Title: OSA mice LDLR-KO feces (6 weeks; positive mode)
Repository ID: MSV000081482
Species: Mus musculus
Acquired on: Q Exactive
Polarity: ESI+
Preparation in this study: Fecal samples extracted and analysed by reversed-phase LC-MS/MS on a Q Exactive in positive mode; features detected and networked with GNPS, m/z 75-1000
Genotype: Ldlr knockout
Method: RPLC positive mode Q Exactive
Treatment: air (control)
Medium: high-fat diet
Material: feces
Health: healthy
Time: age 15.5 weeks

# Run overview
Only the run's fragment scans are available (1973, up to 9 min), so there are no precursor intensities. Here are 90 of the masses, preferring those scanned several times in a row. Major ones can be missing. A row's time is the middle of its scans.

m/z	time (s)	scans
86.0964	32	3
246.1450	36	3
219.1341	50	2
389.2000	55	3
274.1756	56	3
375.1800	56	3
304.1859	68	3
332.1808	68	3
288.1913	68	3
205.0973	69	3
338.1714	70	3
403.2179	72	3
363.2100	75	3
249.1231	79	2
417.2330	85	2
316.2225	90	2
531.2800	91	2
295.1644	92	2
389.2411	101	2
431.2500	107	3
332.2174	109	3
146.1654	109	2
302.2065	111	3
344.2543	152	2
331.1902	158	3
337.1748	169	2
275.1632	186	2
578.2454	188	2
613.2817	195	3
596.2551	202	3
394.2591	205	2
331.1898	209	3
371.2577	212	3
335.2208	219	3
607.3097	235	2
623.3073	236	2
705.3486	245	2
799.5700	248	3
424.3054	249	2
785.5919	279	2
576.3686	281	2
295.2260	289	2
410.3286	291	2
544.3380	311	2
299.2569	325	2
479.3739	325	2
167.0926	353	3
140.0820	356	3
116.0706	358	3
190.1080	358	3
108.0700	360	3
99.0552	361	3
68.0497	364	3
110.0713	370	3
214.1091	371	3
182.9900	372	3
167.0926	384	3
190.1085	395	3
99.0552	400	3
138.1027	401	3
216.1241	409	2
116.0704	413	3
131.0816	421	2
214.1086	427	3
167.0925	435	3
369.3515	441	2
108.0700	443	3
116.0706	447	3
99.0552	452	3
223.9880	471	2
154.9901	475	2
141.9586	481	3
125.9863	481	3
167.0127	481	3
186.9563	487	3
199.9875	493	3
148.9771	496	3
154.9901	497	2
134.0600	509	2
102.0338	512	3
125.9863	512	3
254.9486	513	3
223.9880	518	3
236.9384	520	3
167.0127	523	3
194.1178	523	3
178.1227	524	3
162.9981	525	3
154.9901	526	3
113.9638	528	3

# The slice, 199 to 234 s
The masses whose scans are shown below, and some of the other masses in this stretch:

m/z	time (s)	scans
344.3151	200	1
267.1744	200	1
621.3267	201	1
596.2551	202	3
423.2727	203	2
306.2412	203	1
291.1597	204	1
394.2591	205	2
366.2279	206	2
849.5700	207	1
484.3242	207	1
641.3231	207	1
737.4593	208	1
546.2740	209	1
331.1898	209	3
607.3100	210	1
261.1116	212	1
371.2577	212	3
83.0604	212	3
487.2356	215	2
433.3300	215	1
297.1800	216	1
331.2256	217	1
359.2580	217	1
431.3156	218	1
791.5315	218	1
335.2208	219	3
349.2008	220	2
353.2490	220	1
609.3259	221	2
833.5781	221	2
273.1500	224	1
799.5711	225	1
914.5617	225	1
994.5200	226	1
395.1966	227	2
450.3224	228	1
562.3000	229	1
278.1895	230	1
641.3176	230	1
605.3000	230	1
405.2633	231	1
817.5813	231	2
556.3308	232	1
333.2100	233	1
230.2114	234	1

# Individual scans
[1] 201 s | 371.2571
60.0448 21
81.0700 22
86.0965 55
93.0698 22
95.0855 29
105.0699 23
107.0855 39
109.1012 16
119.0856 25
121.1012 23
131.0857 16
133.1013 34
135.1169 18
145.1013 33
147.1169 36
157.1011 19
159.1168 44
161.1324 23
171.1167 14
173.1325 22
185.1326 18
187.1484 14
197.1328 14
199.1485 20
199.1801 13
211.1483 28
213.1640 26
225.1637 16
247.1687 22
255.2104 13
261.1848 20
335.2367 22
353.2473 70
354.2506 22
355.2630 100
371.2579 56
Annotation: Losses from the precursor: H2O to 353.2473, 2 H2O to 335.2367. Low-mass fragments fit 173.1325 C13H17+, 171.1167 C13H15+, 161.1324 C12H17+, 159.1168 C12H15+, 157.1011 C12H13+, 147.1169 C11H15+, 145.1013 C11H13+, 135.1169 C10H15+, 133.1013 C10H13+, 131.0857 C10H11+, 121.1012 C9H13+, 119.0856 C9H11+, 109.1012 C8H13+, 107.0855 C8H11+, 105.0699 C8H9+, 95.0855 C7H11+, 93.0698 C7H9+, 86.0965 C5H12N+, 81.0700 C6H9+, 60.0448 C2H6NO+.

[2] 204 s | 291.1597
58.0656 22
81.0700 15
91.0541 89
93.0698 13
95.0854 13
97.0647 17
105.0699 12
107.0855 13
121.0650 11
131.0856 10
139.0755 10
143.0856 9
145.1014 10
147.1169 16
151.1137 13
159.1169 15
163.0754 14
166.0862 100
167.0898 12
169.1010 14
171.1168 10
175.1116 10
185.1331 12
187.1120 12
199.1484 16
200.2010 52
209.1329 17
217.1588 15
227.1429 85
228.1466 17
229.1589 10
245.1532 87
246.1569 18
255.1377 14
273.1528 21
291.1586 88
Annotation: C17H23O4+; most likely C17H22O4 as [M+H]+. No structure assigned. Confidence 0.72.
Peak assignments: 81.0700 = C6H9+ | 91.0541 = C7H7+ | 93.0698 = C7H9+ | 95.0854 = C7H11+ | 97.0647 = C6H9O+ | 105.0699 = C8H9+ | 107.0855 = C8H11+ | 121.0650 = C8H9O+ | 131.0856 = C10H11+ | 139.0755 = C8H11O2+ | 143.0856 = C11H11+ | 145.1014 = C11H13+ | 147.1169 = C11H15+ | 159.1169 = C12H15+ | 163.0754 = C10H11O2+ | 169.1010 = C13H13+ | 171.1168 = C13H15+ | 175.1116 = C12H15O+ | 185.1331 = C14H17+ | 187.1120 = C13H15O+ | 199.1484 = C15H19+ | 209.1329 = C16H17+ | 217.1588 = C15H21O+ | 227.1429 = C16H19O+ | 229.1589 = C16H21O+ | 245.1532 = C16H21O2+ | 255.1377 = C17H19O2+ | 291.1586 = C17H23O4+ (precursor)

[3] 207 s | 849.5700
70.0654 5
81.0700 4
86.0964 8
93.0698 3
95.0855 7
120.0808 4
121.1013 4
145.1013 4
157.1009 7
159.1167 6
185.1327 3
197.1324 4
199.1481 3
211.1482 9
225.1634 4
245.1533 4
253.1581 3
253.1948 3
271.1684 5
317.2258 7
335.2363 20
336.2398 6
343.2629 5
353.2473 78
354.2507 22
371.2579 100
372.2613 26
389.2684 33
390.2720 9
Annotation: The ion is C48H81O12+. Confidence 1.00.
Peak assignments: 95.0855 = C7H11+ | 121.1013 = C9H13+ | 145.1013 = C11H13+ | 157.1009 = C12H13+ | 159.1167 = C12H15+ | 197.1324 = C15H17+ | 211.1482 = C16H19+ | 225.1634 = C17H21+ | 271.1684 = C18H23O2+ | 317.2258 = C24H29+ | 335.2363 = C24H31O+ | 343.2629 = C23H35O2+ | 353.2473 = C24H33O2+ | 371.2579 = C24H35O3+ | 389.2684 = C24H37O4+

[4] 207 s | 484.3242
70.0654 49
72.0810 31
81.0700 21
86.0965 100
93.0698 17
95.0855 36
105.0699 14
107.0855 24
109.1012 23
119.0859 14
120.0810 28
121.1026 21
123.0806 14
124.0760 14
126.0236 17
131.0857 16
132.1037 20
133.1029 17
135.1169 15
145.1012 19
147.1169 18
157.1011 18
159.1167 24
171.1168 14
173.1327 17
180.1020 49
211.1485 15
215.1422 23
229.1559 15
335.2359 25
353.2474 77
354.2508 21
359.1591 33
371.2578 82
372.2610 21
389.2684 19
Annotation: Ion formula probably C26H46NO7+. Another ion of the same compound would help confirm this. Confidence 0.59.
Peak assignments: 70.0654 = C4H8N+ | 72.0810 = C4H10N+ | 81.0700 = C6H9+ | 86.0965 = C5H12N+ | 93.0698 = C7H9+ | 95.0855 = C7H11+ | 105.0699 = C8H9+ | 107.0855 = C8H11+ | 109.1012 = C8H13+ | 119.0859 = C9H11+ | 120.0810 = C8H10N+ | 123.0806 = C8H11O+ | 124.0760 = C7H10NO+ | 131.0857 = C10H11+ | 135.1169 = C10H15+ | 145.1012 = C11H13+ | 147.1169 = C11H15+ | 157.1011 = C12H13+ | 159.1167 = C12H15+ | 171.1168 = C13H15+ | 173.1327 = C13H17+ | 180.1020 = C10H14NO2+ | 211.1485 = C16H19+ | 215.1422 = C15H19O+ | 335.2359 = C24H31O+ | 353.2474 = C24H33O2+ | 371.2578 = C24H35O3+ | 389.2684 = C24H37O4+

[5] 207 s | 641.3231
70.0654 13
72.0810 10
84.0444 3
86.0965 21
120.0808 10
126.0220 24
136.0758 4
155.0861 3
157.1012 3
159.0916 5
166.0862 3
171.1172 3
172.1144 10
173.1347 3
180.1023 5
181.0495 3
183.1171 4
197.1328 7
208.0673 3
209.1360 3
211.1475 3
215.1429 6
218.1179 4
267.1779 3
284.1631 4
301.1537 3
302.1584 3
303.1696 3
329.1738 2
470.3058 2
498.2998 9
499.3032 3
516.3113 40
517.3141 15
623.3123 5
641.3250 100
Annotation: Losses from the precursor: H2O to 623.3123. Low-mass fragments fit 171.1172 C13H15+, 157.1012 C12H13+, 155.0861 C12H11+, 120.0808 C8H10N+, 86.0965 C5H12N+, 84.0444 C4H6NO+, 72.0810 C4H10N+, 70.0654 C4H8N+. Formula candidates: C38H45N2O7+, score 0.16; C28H54N2O10PS+, score 0.09.

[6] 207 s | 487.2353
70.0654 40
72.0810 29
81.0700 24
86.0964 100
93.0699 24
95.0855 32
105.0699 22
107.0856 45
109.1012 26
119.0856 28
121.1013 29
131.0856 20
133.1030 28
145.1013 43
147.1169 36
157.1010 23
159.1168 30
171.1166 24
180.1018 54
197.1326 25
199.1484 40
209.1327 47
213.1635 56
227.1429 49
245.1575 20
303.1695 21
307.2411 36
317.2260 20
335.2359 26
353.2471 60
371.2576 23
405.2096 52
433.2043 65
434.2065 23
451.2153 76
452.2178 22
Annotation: Losses from the precursor: 2 H2O to 451.2153, 3 H2O to 433.2043. Low-mass fragments fit 171.1166 C13H15+, 159.1168 C12H15+, 157.1010 C12H13+, 147.1169 C11H15+, 145.1013 C11H13+, 131.0856 C10H11+, 121.1013 C9H13+, 119.0856 C9H11+, 109.1012 C8H13+, 107.0856 C8H11+, 105.0699 C8H9+, 95.0855 C7H11+, 93.0699 C7H9+, 86.0964 C5H12N+, 81.0700 C6H9+, 72.0810 C4H10N+, 70.0654 C4H8N+.

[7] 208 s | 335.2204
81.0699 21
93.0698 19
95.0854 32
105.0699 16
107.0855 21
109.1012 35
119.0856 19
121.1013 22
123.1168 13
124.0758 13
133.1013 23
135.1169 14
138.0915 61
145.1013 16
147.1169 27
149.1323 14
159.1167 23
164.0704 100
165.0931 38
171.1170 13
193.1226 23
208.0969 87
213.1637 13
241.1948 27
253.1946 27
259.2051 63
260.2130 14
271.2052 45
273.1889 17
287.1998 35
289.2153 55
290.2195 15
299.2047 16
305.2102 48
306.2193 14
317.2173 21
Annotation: C20H31O4+; most likely C20H30O4 as [M+H]+. No structure assigned. Confidence 0.73.
Peak assignments: 81.0699 = C6H9+ | 93.0698 = C7H9+ | 95.0854 = C7H11+ | 105.0699 = C8H9+ | 107.0855 = C8H11+ | 109.1012 = C8H13+ | 119.0856 = C9H11+ | 121.1013 = C9H13+ | 123.1168 = C9H15+ | 133.1013 = C10H13+ | 135.1169 = C10H15+ | 145.1013 = C11H13+ | 147.1169 = C11H15+ | 149.1323 = C11H17+ | 159.1167 = C12H15+ | 171.1170 = C13H15+ | 193.1226 = C12H17O2+ | 213.1637 = C16H21+ | 241.1948 = C18H25+ | 253.1946 = C19H25+ | 259.2051 = C18H27O+ | 271.2052 = C19H27O+ | 287.1998 = C19H27O2+ | 289.2153 = C19H29O2+ | 305.2102 = C19H29O3+

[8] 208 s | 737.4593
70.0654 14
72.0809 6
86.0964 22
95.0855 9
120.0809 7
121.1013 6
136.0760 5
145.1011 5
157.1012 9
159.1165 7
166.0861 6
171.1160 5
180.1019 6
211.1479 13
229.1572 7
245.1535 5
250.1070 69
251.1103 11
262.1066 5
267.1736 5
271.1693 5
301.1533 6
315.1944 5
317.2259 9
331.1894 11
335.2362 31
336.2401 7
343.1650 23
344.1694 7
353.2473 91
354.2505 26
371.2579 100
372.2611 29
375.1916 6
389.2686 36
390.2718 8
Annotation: Low-mass fragments fit 159.1165 C12H15+, 157.1012 C12H13+, 121.1013 C9H13+, 120.0809 C8H10N+, 95.0855 C7H11+, 86.0964 C5H12N+, 72.0809 C4H10N+, 70.0654 C4H8N+.

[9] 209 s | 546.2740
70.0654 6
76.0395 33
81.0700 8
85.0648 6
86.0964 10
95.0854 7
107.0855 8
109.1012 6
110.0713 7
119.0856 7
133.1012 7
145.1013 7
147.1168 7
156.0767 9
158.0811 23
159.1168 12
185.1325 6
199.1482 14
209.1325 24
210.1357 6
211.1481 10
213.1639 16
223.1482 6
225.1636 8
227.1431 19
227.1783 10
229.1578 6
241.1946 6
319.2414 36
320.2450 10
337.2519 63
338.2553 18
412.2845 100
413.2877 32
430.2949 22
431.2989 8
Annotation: [M+H]+ of C26H43NO9S; a weak lead is CC(CCC(=O)NCC(=O)O)C1CCC2C3C(O)CC4CC(OS(=O)(=O)O)CCC4(C)C3CC(O)C12C or something close to it. Confidence 0.52. Likely class: Steroids and steroid derivatives.
Possible structures for C26H43NO9S [M+H]+ (probability): CC(CCC(=O)NCC(=O)O)C1CCC2C3C(O)CC4CC(OS(=O)(=O)O)CCC4(C)C3CC(O)C12C 20% | CC(CCC(=O)NCC(=O)O)C1CCC2C3C(OS(=O)(=O)O)CC4CC(O)CCC4(C)C3CC(O)C12C 6% | not listed 74%
Peak assignments: 70.0654 = C4H8N+ | 76.0395 = C2H6NO2+ | 81.0700 = C6H9+ | 85.0648 = C5H9O+ | 86.0964 = C5H12N+ | 95.0854 = C7H11+ | 107.0855 = C8H11+ | 109.1012 = C8H13+ | 119.0856 = C9H11+ | 133.1012 = C10H13+ | 145.1013 = C11H13+ | 147.1168 = C11H15+ | 158.0811 = C7H12NO3+ | 159.1168 = C12H15+ | 185.1325 = C14H17+ | 199.1482 = C15H19+ | 209.1325 = C16H17+ | 211.1481 = C16H19+ | 213.1639 = C16H21+ | 223.1482 = C17H19+ | 225.1636 = C17H21+ | 227.1431 = C16H19O+ | 227.1783 = C17H23+ | 229.1578 = C16H21O+ | 241.1946 = C18H25+ | 319.2414 = C24H31+ | 337.2519 = C24H33O+

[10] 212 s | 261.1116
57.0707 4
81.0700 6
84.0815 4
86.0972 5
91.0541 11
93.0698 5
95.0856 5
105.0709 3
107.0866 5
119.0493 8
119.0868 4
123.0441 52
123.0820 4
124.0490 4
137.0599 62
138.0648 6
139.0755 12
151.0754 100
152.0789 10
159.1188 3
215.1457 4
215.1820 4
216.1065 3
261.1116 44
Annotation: C15H17O4+; most likely C15H16O4 as [M+H]+. No structure assigned. Confidence 0.99.
Possible structures for C15H16O4 [M+H]+ (probability): 4-[2-(3-hydroxy-5-methoxyphenyl)ethyl]benzene-1,2-diol, COc1cc(O)cc(CCc2ccc(O)c(O)c2)c1 18% | not listed 82%
Peak assignments: 81.0700 = C6H9+ | 91.0541 = C7H7+ | 93.0698 = C7H9+ | 95.0856 = C7H11+ | 107.0866 = C8H11+ | 119.0493 = C8H7O+ | 123.0441 = C7H7O2+ | 137.0599 = C8H9O2+ | 139.0755 = C8H11O2+ | 151.0754 = C9H11O2+ | 261.1116 = C15H17O4+ (precursor)

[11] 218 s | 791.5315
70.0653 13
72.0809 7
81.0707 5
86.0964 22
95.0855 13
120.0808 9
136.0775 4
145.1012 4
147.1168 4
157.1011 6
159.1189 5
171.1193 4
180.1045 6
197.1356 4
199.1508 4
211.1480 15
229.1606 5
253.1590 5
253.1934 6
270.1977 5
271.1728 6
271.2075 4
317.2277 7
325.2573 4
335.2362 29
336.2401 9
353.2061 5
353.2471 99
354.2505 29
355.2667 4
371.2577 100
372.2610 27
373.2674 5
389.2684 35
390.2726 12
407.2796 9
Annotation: Low-mass fragments fit 157.1011 C12H13+, 120.0808 C8H10N+, 95.0855 C7H11+, 86.0964 C5H12N+, 81.0707 C6H9+, 72.0809 C4H10N+, 70.0653 C4H8N+.

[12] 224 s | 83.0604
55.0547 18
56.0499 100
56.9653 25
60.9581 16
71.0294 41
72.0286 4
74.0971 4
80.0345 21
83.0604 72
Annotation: The ion is C4H7N2+. This scan alone may not settle the call.

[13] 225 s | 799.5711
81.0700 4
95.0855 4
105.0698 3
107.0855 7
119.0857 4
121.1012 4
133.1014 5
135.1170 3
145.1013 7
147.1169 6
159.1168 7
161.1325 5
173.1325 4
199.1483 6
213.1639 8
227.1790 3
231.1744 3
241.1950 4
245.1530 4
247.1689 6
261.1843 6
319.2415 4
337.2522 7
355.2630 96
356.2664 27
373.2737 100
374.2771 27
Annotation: Ion formula probably C48H79O9+. Another ion of the same compound would help confirm this. Confidence 0.88.
Peak assignments: 107.0855 = C8H11+ | 133.1014 = C10H13+ | 145.1013 = C11H13+ | 147.1169 = C11H15+ | 159.1168 = C12H15+ | 161.1325 = C12H17+ | 199.1483 = C15H19+ | 213.1639 = C16H21+ | 247.1689 = C16H23O2+ | 261.1843 = C17H25O2+ | 319.2415 = C24H31+ | 337.2522 = C24H33O+ | 355.2630 = C24H35O2+ | 373.2737 = C24H37O3+

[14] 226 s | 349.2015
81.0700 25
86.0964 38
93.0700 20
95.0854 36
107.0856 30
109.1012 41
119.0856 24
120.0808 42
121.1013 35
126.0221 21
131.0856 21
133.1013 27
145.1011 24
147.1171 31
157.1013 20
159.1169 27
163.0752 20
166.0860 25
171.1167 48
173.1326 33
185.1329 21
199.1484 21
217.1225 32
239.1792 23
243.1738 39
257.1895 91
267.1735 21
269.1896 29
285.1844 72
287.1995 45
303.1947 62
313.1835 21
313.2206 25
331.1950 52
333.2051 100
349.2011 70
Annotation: Losses from the precursor: CH2O2 to 303.1947, CH2O2 + H2O to 285.1844. Low-mass fragments fit 173.1326 C13H17+, 171.1167 C13H15+, 159.1169 C12H15+, 157.1013 C12H13+, 147.1171 C11H15+, 145.1011 C11H13+, 133.1013 C10H13+, 131.0856 C10H11+, 121.1013 C9H13+, 120.0808 C8H10N+, 119.0856 C9H11+, 109.1012 C8H13+, 107.0856 C8H11+, 95.0854 C7H11+, 93.0700 C7H9+, 86.0964 C5H12N+, 81.0700 C6H9+. Formula candidates: C21H25N4O+, score 0.33.

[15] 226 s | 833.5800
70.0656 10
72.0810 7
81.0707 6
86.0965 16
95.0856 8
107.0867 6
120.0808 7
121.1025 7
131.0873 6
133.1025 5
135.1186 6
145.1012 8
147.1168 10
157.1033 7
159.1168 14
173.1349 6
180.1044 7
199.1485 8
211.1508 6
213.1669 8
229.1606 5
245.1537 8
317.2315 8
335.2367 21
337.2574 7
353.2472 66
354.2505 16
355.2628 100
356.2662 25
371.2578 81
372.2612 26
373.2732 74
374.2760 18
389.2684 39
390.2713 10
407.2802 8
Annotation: Low-mass fragments fit 159.1168 C12H15+, 147.1168 C11H15+, 145.1012 C11H13+, 133.1025 C10H13+, 120.0808 C8H10N+, 107.0867 C8H11+, 95.0856 C7H11+, 86.0965 C5H12N+, 81.0707 C6H9+, 72.0810 C4H10N+, 70.0656 C4H8N+.

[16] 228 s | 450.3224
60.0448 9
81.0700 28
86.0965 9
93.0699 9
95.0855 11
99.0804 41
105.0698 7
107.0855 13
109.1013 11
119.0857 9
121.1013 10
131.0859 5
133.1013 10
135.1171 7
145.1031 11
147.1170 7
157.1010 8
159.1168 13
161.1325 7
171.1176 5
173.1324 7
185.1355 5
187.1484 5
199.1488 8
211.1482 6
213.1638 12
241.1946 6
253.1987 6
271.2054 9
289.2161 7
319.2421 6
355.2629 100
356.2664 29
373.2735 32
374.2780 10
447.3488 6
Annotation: Ion formula probably C26H44NO5+. Confidence 0.50.
Peak assignments: 81.0700 = C6H9+ | 93.0699 = C7H9+ | 95.0855 = C7H11+ | 99.0804 = C6H11O+ | 105.0698 = C8H9+ | 107.0855 = C8H11+ | 109.1013 = C8H13+ | 119.0857 = C9H11+ | 121.1013 = C9H13+ | 131.0859 = C10H11+ | 133.1013 = C10H13+ | 135.1171 = C10H15+ | 147.1170 = C11H15+ | 157.1010 = C12H13+ | 159.1168 = C12H15+ | 161.1325 = C12H17+ | 171.1176 = C13H15+ | 173.1324 = C13H17+ | 187.1484 = C14H19+ | 199.1488 = C15H19+ | 211.1482 = C16H19+ | 213.1638 = C16H21+ | 241.1946 = C18H25+ | 271.2054 = C19H27O+ | 289.2161 = C19H29O2+ | 319.2421 = C24H31+ | 355.2629 = C24H35O2+ | 373.2735 = C24H37O3+

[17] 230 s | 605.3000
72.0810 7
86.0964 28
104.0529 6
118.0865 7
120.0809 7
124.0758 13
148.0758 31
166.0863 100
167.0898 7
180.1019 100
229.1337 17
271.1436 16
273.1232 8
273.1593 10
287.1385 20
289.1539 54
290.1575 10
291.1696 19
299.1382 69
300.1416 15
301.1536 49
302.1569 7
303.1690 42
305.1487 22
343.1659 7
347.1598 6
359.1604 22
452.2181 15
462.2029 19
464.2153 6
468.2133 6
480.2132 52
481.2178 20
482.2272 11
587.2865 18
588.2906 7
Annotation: C33H41N4O7+; most likely C33H40N4O7 as [M+H]+. No structure assigned. Confidence 0.94.
Peak assignments: 72.0810 = C4H10N+ | 86.0964 = C5H12N+ | 118.0865 = C5H12NO2+ | 120.0809 = C8H10N+ | 124.0758 = C7H10NO+ | 148.0758 = C9H10NO+ | 166.0863 = C9H12NO2+ | 180.1019 = C10H14NO2+ | 229.1337 = C14H17N2O+ | 271.1436 = C16H19N2O2+ | 273.1232 = C15H17N2O3+ | 273.1593 = C16H21N2O2+ | 287.1385 = C16H19N2O3+ | 289.1539 = C16H21N2O3+ | 291.1696 = C16H23N2O3+ | 299.1382 = C17H19N2O3+ | 301.1536 = C17H21N2O3+ | 303.1690 = C17H23N2O3+ | 305.1487 = C16H21N2O4+ | 343.1659 = C19H23N2O4+ | 347.1598 = C18H23N2O5+ | 359.1604 = C19H23N2O5+ | 452.2181 = C25H30N3O5+ | 464.2153 = C26H30N3O5+ | 482.2272 = C26H32N3O6+ | 587.2865 = C33H39N4O6+

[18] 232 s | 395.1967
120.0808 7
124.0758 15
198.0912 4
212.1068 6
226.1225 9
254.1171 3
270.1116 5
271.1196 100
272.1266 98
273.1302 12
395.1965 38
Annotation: Ion formula probably C23H27N2O4+. Confidence 0.81.
Peak assignments: 120.0808 = C8H10N+ | 124.0758 = C7H10NO+ | 198.0912 = C13H12NO+ | 212.1068 = C14H14NO+ | 226.1225 = C15H16NO+ | 270.1116 = C16H16NO3+ | 272.1266 = C16H18NO3+ | 395.1965 = C23H27N2O4+ (precursor)

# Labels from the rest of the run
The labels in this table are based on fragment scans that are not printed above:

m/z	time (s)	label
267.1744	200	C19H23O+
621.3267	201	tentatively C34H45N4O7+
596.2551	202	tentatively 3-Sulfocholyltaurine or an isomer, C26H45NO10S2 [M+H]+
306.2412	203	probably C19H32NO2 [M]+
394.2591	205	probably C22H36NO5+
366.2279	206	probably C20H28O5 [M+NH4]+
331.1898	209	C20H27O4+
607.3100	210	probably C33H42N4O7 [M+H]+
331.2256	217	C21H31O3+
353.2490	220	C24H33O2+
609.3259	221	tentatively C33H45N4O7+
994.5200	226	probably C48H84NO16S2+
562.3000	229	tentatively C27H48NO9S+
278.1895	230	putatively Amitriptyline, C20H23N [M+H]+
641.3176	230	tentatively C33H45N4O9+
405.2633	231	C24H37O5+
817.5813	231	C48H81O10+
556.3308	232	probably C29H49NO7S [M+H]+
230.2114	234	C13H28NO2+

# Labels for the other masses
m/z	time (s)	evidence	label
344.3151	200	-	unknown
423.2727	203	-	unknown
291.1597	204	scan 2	probably C17H22O4 [M+H]+
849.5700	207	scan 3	C48H81O12+
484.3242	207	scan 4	tentatively C26H46NO7+
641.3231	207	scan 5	unknown
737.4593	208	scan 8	unknown
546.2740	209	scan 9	tentatively CC(CCC(=O)NCC(=O)O)C1CCC2C3C(O)CC4CC(OS(=O)(=O)O)CCC4(C)C3CC(O)C12C or an isomer, C26H43NO9S [M+H]+
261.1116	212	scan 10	probably C15H16O4 [M+H]+
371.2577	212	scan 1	unknown
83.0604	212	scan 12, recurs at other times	probably C4H7N2+ (perhaps background, or a peak's tail)
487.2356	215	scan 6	unknown
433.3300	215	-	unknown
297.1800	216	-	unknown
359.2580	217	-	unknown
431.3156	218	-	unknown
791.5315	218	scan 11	unknown
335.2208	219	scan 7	probably C20H30O4 [M+H]+
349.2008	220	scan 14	unknown
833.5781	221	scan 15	unknown
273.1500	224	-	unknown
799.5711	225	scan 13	tentatively C48H79O9+
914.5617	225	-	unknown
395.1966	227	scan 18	tentatively C23H27N2O4+
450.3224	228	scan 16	tentatively C26H44NO5+
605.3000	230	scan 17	probably C33H40N4O7 [M+H]+
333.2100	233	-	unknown